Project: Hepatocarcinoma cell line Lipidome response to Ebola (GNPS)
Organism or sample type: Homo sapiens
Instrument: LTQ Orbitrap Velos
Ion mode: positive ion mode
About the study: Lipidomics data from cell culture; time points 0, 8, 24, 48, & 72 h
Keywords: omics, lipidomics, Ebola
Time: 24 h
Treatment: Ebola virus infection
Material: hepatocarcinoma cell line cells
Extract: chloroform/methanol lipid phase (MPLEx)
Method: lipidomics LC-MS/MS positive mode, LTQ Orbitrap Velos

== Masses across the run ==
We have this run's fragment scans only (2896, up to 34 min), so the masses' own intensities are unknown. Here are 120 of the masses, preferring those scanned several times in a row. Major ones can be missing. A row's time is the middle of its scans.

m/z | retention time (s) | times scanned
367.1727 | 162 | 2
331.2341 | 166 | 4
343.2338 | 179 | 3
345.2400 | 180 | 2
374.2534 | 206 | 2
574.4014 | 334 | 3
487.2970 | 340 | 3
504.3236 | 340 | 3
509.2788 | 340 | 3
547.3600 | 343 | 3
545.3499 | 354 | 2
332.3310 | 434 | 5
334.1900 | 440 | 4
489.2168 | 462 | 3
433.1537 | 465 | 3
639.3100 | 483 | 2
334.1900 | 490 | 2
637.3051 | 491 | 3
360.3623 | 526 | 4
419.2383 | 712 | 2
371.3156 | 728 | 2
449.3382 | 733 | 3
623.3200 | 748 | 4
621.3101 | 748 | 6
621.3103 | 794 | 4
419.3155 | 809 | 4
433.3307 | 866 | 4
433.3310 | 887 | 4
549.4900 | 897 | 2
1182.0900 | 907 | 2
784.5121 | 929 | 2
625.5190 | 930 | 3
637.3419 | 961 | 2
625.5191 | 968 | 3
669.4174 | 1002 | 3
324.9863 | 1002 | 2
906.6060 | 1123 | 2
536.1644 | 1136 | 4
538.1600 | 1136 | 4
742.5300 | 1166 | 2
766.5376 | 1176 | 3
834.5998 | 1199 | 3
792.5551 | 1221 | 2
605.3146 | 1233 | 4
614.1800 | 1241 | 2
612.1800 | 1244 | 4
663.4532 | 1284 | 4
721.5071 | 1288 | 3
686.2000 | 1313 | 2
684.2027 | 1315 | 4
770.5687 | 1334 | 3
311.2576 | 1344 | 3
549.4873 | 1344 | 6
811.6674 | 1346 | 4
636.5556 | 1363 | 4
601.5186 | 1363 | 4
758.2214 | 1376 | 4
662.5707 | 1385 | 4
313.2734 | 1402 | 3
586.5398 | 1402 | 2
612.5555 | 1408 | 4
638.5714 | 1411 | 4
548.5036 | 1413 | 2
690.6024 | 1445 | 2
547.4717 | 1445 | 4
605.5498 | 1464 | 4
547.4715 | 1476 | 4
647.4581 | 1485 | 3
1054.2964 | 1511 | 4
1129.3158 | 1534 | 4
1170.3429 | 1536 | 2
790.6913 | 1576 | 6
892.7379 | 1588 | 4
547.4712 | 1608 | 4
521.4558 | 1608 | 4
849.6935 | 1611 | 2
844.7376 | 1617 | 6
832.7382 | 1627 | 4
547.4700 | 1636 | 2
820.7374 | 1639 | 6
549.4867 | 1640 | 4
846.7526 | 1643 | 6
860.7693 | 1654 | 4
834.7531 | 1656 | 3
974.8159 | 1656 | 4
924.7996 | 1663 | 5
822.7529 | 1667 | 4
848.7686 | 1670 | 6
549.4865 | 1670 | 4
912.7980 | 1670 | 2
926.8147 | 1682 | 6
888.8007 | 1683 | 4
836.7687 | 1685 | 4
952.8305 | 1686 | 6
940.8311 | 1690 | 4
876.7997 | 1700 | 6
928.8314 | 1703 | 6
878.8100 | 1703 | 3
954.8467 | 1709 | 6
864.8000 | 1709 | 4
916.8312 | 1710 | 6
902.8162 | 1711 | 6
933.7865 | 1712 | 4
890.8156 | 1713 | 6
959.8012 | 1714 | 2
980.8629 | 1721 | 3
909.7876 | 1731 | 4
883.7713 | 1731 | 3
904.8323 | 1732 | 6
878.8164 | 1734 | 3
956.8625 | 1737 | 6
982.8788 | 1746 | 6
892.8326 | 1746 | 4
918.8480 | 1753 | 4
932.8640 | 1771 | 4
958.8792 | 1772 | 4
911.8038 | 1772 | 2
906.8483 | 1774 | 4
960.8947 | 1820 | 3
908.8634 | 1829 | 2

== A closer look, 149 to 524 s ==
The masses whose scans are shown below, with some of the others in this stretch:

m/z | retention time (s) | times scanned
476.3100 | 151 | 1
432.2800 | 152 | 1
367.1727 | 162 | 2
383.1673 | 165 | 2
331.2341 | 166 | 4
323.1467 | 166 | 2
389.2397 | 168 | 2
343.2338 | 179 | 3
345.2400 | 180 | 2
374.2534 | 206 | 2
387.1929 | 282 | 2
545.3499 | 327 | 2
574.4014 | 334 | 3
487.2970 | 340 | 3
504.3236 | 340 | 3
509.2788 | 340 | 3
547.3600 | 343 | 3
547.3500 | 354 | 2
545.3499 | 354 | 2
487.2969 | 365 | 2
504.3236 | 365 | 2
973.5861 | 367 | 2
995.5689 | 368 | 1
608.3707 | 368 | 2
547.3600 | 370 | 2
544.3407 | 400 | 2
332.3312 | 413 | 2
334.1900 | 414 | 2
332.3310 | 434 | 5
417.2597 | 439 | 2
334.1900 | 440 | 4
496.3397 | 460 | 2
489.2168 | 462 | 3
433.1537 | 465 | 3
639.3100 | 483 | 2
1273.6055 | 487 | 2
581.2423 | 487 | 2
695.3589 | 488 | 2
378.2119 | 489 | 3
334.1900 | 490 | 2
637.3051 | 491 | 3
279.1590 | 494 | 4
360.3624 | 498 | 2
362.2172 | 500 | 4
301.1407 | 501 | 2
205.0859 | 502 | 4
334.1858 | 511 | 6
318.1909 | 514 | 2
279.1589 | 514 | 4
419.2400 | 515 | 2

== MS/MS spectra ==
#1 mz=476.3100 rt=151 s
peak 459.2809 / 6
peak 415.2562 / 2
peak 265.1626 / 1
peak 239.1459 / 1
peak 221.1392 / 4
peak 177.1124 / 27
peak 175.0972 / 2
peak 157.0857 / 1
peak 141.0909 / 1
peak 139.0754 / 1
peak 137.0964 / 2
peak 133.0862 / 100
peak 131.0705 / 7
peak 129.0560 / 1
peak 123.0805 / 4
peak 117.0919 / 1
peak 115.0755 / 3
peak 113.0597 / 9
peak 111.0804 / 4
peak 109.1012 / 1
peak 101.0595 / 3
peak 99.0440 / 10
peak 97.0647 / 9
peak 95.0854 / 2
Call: Fragments with one fitting formula: 133.0862 C6H13O3+, 131.0705 C6H11O3+, 113.0597 C6H9O2+, 99.0440 C5H7O2+, 97.0647 C6H9O+. Formula candidates: C22H48NNaO6P+ 0.09.

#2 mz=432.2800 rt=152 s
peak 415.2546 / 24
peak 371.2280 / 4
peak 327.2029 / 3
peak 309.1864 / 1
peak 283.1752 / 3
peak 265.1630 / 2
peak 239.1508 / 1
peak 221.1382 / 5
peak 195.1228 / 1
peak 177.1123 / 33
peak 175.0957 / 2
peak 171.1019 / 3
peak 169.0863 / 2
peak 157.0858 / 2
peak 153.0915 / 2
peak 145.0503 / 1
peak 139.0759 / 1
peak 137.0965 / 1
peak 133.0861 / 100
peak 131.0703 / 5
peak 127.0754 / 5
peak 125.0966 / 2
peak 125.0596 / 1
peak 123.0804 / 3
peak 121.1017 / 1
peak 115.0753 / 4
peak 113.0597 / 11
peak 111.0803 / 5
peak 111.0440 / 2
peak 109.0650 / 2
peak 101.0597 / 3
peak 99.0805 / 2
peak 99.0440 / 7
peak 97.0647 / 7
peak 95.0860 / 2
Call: [M+NH4]+ of C18H38O10, probably Nonaethylene glycol, OCCOCCOCCOCCOCCOCCOCCOCCOCCO.
Peak assignments: 97.0647 C6H9O+; 99.0440 C5H7O2+; 111.0803 C7H11O+; 113.0597 C6H9O2+; 127.0754 C7H11O2+; 131.0703 C6H11O3+; 133.0861 C6H13O3+; 177.1123 C8H17O4+; 221.1382 C10H21O5+; 415.2546 C18H39O10+ (loss of NH3)
Ranked candidates for C18H38O10 [M+NH4]+: Nonaethylene glycol, OCCOCCOCCOCCOCCOCCOCCOCCOCCO (89%); other (11%)

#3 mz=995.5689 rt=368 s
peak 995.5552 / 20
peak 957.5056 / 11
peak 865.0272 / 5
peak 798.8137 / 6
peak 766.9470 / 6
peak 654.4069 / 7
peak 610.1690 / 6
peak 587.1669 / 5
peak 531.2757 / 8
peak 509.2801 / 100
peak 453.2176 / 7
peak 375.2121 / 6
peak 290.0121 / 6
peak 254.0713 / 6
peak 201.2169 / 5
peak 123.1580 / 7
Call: Best ion formula, uncertain: C58H86NaO8P2+. Another ion of the same compound would help confirm this.
Peak assignments: 375.2121 C29H27+

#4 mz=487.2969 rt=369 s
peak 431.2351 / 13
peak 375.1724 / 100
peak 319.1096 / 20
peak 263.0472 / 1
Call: [M+H]+ of C29H43O4P; best candidate, uncertain: CC(C)(C)c1cc2c(c(C(C)(C)C)c1)OP(=O)(O)Oc1c(cc(C(C)(C)C)cc1C(C)(C)C)C2. Class: Organic phosphoric acids and derivatives.
Peak assignments: 319.1096 C17H20O4P+; 375.1724 C21H28O4P+; 431.2351 C25H36O4P+ (loss of C4H8)
Ranked candidates for C29H43O4P [M+H]+: CC(C)(C)c1cc2c(c(C(C)(C)C)c1)OP(=O)(O)Oc1c(cc(C(C)(C)C)cc1C(C)(C)C)C2 (54%); CC(C)(C)c1ccc2c(C(C)(C)C)c1Cc1c(C(C)(C)C)ccc(c1C(C)(C)C)OP(=O)(O)O2 (4%); COP1(=O)Oc2c(cc(C(C)(C)C)cc2C(C)(C)C)-c2cc(C(C)(C)C)cc(C(C)(C)C)c2O1 (4%); CC(C)(C)c1cc2c(c(C(C)(C)C)c1)Cc1c(cc(C(C)(C)C)cc1C(C)(C)C)OP(=O)(O)O2 (4%); other (34%)

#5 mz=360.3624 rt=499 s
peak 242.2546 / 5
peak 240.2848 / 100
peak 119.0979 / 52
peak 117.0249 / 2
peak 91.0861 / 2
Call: Best ion formula, uncertain: C25H46N+. Some main peaks are unassigned, so the spectrum may be mixed.

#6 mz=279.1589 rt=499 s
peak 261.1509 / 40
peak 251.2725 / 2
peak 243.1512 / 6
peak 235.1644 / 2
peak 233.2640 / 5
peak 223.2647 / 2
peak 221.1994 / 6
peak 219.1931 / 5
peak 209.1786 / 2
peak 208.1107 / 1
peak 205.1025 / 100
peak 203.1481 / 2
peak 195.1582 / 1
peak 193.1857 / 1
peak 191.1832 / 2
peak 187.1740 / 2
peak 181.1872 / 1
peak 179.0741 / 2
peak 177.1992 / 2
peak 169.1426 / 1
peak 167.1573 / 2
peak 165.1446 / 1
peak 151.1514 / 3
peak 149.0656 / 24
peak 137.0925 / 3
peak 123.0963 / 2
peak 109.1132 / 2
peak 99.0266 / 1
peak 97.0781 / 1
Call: Best ion formula, uncertain: C16H23O4+.

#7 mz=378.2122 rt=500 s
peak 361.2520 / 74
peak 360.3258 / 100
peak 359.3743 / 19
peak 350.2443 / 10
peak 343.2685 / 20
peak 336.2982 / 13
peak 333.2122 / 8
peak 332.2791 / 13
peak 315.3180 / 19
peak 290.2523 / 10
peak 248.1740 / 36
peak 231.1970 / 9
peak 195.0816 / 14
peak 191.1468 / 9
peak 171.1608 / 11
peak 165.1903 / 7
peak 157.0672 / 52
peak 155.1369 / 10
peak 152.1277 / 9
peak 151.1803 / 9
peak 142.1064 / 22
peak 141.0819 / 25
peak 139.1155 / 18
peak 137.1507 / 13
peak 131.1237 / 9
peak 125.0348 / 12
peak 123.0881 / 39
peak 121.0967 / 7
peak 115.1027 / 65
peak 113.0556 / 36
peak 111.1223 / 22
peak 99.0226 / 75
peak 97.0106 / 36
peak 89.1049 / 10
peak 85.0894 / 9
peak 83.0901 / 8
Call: Fragments with one fitting formula: 171.1608 C8H19N4+, 125.0348 C5H5N2O2+, 121.0967 C4H13N2O2+.

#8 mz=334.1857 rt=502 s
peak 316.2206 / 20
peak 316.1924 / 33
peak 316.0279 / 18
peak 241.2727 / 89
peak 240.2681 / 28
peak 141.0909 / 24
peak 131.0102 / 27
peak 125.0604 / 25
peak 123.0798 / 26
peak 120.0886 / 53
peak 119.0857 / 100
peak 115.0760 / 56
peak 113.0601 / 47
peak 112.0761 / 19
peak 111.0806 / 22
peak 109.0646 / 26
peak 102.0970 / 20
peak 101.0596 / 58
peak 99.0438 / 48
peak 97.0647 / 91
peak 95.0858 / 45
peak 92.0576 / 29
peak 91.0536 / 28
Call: Fragments with one fitting formula: 141.0909 C8H13O2+, 125.0604 C7H9O2+, 119.0857 C9H11+, 115.0760 C6H11O2+, 113.0601 C6H9O2+, 112.0761 C6H10NO+, 111.0806 C7H11O+, 109.0646 C7H9O+, 101.0596 C5H9O2+, 99.0438 C5H7O2+, 97.0647 C6H9O+, 95.0858 C7H11+.

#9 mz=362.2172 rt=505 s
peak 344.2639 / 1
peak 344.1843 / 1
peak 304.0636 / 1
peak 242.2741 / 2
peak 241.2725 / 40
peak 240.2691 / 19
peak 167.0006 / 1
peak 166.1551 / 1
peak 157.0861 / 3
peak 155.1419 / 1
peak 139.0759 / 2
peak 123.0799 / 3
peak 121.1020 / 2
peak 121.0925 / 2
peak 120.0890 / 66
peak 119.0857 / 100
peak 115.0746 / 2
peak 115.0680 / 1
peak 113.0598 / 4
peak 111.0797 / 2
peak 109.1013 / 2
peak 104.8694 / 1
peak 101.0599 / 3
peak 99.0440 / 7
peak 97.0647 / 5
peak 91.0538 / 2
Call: Best ion formula, uncertain: C17H32NO7+. This spectrum alone may not be enough to confirm it.

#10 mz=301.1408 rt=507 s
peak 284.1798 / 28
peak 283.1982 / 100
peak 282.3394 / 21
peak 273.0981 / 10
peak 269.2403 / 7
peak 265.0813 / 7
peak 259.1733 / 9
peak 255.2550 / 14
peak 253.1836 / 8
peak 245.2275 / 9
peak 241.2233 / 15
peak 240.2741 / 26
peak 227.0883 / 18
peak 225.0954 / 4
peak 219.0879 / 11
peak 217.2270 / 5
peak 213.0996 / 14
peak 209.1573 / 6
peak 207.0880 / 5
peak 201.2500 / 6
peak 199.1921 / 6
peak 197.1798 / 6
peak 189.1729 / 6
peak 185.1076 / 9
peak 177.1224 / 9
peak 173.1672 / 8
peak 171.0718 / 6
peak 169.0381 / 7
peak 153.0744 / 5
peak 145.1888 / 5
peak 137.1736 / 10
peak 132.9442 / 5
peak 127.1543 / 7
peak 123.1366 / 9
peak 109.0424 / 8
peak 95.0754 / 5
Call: Ion formula C16H22NaO4+; adduct and structure open. Another ion of the same compound would help confirm this. Some main peaks are unassigned, so the spectrum may be mixed.

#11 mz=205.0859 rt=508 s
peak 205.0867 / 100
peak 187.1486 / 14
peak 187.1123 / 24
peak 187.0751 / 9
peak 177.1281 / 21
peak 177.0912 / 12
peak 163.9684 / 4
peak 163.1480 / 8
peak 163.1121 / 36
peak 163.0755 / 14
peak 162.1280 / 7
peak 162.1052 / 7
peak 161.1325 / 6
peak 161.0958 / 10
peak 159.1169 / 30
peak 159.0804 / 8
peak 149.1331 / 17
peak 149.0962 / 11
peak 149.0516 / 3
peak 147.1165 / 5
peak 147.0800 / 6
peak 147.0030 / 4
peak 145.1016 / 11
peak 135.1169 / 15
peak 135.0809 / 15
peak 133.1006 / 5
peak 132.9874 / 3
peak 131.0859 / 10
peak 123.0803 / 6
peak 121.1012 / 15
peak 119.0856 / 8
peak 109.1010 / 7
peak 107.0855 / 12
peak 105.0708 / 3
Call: Best ion formula, uncertain: C12H13O3+. A better scan would help confirm this.

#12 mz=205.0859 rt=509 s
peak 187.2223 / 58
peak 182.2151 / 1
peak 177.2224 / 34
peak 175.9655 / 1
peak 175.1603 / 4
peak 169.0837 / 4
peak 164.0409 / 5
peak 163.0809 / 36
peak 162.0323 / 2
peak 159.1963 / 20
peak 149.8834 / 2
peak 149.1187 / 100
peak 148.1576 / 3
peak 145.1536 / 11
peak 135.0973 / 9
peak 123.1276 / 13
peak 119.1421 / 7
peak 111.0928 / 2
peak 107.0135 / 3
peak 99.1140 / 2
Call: Best ion formula, uncertain: C12H13O3+. A better scan would help confirm this. Some main peaks are unassigned, so the spectrum may be mixed.

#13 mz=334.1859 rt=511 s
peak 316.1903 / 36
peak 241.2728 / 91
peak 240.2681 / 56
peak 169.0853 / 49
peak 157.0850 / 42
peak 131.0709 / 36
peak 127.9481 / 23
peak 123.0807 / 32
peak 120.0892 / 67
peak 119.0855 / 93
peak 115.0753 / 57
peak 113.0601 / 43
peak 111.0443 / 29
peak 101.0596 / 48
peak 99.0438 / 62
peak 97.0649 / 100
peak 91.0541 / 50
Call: Best ion formula, uncertain: C15H28NO7+. This spectrum alone may not be enough to confirm it.
Peak assignments: 91.0541 C7H7+; 97.0649 C6H9O+; 99.0438 C5H7O2+; 101.0596 C5H9O2+; 111.0443 C6H7O2+; 113.0601 C6H9O2+; 115.0753 C6H11O2+; 119.0855 C9H11+; 123.0807 C8H11O+; 131.0709 C6H11O3+; 169.0853 C9H13O3+

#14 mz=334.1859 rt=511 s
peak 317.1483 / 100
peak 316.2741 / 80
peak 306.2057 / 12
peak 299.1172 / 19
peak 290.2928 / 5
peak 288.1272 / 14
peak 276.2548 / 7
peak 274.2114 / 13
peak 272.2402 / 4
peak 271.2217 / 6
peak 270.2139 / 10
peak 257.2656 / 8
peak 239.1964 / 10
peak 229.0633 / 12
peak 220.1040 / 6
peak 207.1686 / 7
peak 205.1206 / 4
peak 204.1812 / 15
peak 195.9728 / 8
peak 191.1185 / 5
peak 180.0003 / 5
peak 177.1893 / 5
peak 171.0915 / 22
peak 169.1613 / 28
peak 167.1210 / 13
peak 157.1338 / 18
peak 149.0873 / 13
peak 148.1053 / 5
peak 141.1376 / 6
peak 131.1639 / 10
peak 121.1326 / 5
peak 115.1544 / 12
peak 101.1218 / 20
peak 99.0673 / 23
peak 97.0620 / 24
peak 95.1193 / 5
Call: Fragments with one fitting formula: 171.0915 C11H11N2+, 157.1338 C8H17N2O+.

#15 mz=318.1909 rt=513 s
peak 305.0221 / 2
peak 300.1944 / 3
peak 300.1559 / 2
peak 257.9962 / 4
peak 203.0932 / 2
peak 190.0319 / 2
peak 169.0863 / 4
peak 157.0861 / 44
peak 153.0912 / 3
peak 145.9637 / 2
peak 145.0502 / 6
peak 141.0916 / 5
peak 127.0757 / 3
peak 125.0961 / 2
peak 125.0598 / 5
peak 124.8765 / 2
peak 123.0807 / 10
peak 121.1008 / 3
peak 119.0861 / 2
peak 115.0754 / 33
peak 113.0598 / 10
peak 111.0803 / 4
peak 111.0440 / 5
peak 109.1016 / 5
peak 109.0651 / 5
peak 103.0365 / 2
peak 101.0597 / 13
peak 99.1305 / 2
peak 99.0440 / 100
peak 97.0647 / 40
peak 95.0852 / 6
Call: Likely formula C15H24O6 ([M+NH4]+, ion C15H28NO6+).
Peak assignments: 95.0852 C7H11+; 97.0647 C6H9O+; 99.0440 C5H7O2+; 101.0597 C5H9O2+; 109.0651 C7H9O+; 109.1016 C8H13+; 111.0440 C6H7O2+; 113.0598 C6H9O2+; 115.0754 C6H11O2+; 123.0807 C8H11O+; 125.0598 C7H9O2+; 141.0916 C8H13O2+; 145.0502 C6H9O4+; 157.0861 C8H13O3+; 169.0863 C9H13O3+
Ranked candidates for C15H24O6 [M+NH4]+: CC=COC1C(C2COC(C)(C)O2)OC2OC(C)(C)OC21 (11%); other (89%)

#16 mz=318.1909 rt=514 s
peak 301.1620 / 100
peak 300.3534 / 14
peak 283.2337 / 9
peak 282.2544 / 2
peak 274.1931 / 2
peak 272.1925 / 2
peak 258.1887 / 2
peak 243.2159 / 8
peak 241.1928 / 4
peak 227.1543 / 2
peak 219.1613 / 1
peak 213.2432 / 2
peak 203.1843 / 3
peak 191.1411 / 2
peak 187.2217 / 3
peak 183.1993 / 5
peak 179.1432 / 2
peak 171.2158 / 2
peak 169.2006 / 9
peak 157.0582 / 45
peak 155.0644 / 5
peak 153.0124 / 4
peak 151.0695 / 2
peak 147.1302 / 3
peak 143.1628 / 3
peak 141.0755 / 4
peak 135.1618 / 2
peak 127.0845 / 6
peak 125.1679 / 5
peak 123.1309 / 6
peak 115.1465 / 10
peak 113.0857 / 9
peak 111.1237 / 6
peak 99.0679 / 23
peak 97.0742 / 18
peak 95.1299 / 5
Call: Ion formula C15H28NO6+; adduct and structure open. A better scan would help confirm this.

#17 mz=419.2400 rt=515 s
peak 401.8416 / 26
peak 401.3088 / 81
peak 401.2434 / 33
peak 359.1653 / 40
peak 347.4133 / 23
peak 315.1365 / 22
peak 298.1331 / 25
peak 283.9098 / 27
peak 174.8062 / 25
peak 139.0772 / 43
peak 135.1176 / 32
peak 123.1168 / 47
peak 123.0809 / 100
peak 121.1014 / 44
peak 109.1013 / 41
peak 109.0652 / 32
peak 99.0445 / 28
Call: Best ion formula, uncertain: C22H36NaO6+.

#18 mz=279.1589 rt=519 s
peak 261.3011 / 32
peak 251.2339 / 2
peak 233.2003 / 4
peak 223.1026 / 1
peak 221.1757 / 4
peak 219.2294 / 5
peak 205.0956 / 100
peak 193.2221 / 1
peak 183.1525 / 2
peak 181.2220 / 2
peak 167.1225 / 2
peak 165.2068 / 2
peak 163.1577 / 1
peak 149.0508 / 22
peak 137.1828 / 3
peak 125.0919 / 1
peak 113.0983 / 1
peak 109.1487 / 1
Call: Ion formula C16H23O4+; adduct and structure open. A better scan would help confirm this. Some main peaks are unassigned, so the spectrum may be mixed.

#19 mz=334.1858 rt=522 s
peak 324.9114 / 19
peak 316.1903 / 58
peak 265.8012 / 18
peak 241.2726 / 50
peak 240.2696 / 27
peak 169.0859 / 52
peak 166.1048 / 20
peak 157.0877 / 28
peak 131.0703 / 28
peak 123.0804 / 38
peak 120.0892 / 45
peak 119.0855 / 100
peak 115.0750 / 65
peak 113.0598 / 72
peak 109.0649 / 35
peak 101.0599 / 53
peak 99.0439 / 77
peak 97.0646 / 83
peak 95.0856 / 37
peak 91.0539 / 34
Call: Best ion formula, uncertain: C15H28NO7+. This spectrum alone may not be enough to confirm it.
Peak assignments: 91.0539 C7H7+; 95.0856 C7H11+; 97.0646 C6H9O+; 99.0439 C5H7O2+; 101.0599 C5H9O2+; 109.0649 C7H9O+; 113.0598 C6H9O2+; 115.0750 C6H11O2+; 119.0855 C9H11+; 123.0804 C8H11O+; 131.0703 C6H11O3+; 169.0859 C9H13O3+

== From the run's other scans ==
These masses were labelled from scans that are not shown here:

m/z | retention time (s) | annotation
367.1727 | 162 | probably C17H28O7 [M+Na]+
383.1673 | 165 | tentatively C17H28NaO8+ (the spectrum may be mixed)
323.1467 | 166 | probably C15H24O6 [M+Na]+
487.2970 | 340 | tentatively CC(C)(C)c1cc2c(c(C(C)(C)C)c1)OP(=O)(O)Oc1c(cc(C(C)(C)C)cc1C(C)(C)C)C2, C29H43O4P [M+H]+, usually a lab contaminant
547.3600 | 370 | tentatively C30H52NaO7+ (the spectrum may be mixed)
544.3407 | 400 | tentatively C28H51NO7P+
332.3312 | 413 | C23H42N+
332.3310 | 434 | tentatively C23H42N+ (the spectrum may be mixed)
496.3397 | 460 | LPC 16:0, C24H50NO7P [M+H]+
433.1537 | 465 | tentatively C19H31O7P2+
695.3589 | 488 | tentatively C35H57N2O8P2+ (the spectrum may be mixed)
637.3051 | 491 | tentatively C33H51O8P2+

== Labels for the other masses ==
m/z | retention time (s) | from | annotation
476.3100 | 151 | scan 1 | unknown
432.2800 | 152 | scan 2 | likely Nonaethylene glycol, C18H38O10 [M+NH4]+, usually a lab contaminant
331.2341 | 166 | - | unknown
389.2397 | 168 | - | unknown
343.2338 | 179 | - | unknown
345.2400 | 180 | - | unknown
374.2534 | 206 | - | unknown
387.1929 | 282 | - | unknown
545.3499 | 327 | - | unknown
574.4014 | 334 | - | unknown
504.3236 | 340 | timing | probably [M+NH4]+ of the molecule that gives 487.2970 (C29H43O4P), usually a lab contaminant
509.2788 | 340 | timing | probably [M+Na]+ of the molecule that gives 487.2970 (C29H43O4P), usually a lab contaminant
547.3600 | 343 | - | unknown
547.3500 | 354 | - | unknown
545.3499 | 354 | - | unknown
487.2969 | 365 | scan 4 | tentatively CC(C)(C)c1cc2c(c(C(C)(C)C)c1)OP(=O)(O)Oc1c(cc(C(C)(C)C)cc1C(C)(C)C)C2, C29H43O4P [M+H]+, usually a lab contaminant
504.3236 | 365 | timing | probably [M+NH4]+ of the molecule that gives 487.2969 (C29H43O4P), usually a lab contaminant
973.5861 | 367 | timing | probably [2M+H]+ of the molecule that gives 487.2969 (C29H43O4P), usually a lab contaminant
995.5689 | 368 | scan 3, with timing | probably [2M+Na]+ of the molecule that gives 487.2969 (C29H43O4P), usually a lab contaminant
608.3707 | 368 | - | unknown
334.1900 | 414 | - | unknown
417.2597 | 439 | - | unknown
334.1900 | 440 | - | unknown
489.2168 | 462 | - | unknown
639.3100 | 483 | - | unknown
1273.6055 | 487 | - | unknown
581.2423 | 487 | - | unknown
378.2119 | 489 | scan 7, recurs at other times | unknown (perhaps background, or a peak's tail)
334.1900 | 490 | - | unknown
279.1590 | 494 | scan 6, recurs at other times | tentatively C16H23O4+ (perhaps background, or a peak's tail)
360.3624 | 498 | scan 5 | tentatively C25H46N+ (the spectrum may be mixed)
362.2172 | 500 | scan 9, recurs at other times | tentatively C17H32NO7+ (perhaps background, or a peak's tail)
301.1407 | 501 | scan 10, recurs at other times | probably C16H22NaO4+ (the spectrum may be mixed) (perhaps background, or a peak's tail)
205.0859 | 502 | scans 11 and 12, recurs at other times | tentatively C12H13O3+ (perhaps background, or a peak's tail)
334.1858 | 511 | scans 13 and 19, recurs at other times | tentatively C15H28NO7+ (perhaps background, or a peak's tail)
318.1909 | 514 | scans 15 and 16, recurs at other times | probably C15H24O6 [M+NH4]+ (perhaps background, or a peak's tail)
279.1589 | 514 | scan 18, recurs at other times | probably C16H23O4+ (the spectrum may be mixed) (perhaps background, or a peak's tail)
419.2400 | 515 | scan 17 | tentatively C22H36NaO6+

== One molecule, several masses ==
- At 340 s, 3 masses probably come from one molecule, tentatively CC(C)(C)c1cc2c(c(C(C)(C)C)c1)OP(=O)(O)Oc1c(cc(C(C)(C)C)cc1C(C)(C)C)C2 (C29H43O4P), usually a lab contaminant: 487.2970 [M+H]+, 509.2788 [M+Na]+ and 504.3236 [M+NH4]+.
- At 365 s, 4 masses probably come from one molecule, tentatively CC(C)(C)c1cc2c(c(C(C)(C)C)c1)OP(=O)(O)Oc1c(cc(C(C)(C)C)cc1C(C)(C)C)C2 (C29H43O4P), usually a lab contaminant: 487.2969 [M+H]+, 504.3236 [M+NH4]+, 973.5861 [2M+H]+ and 995.5689 [2M+Na]+.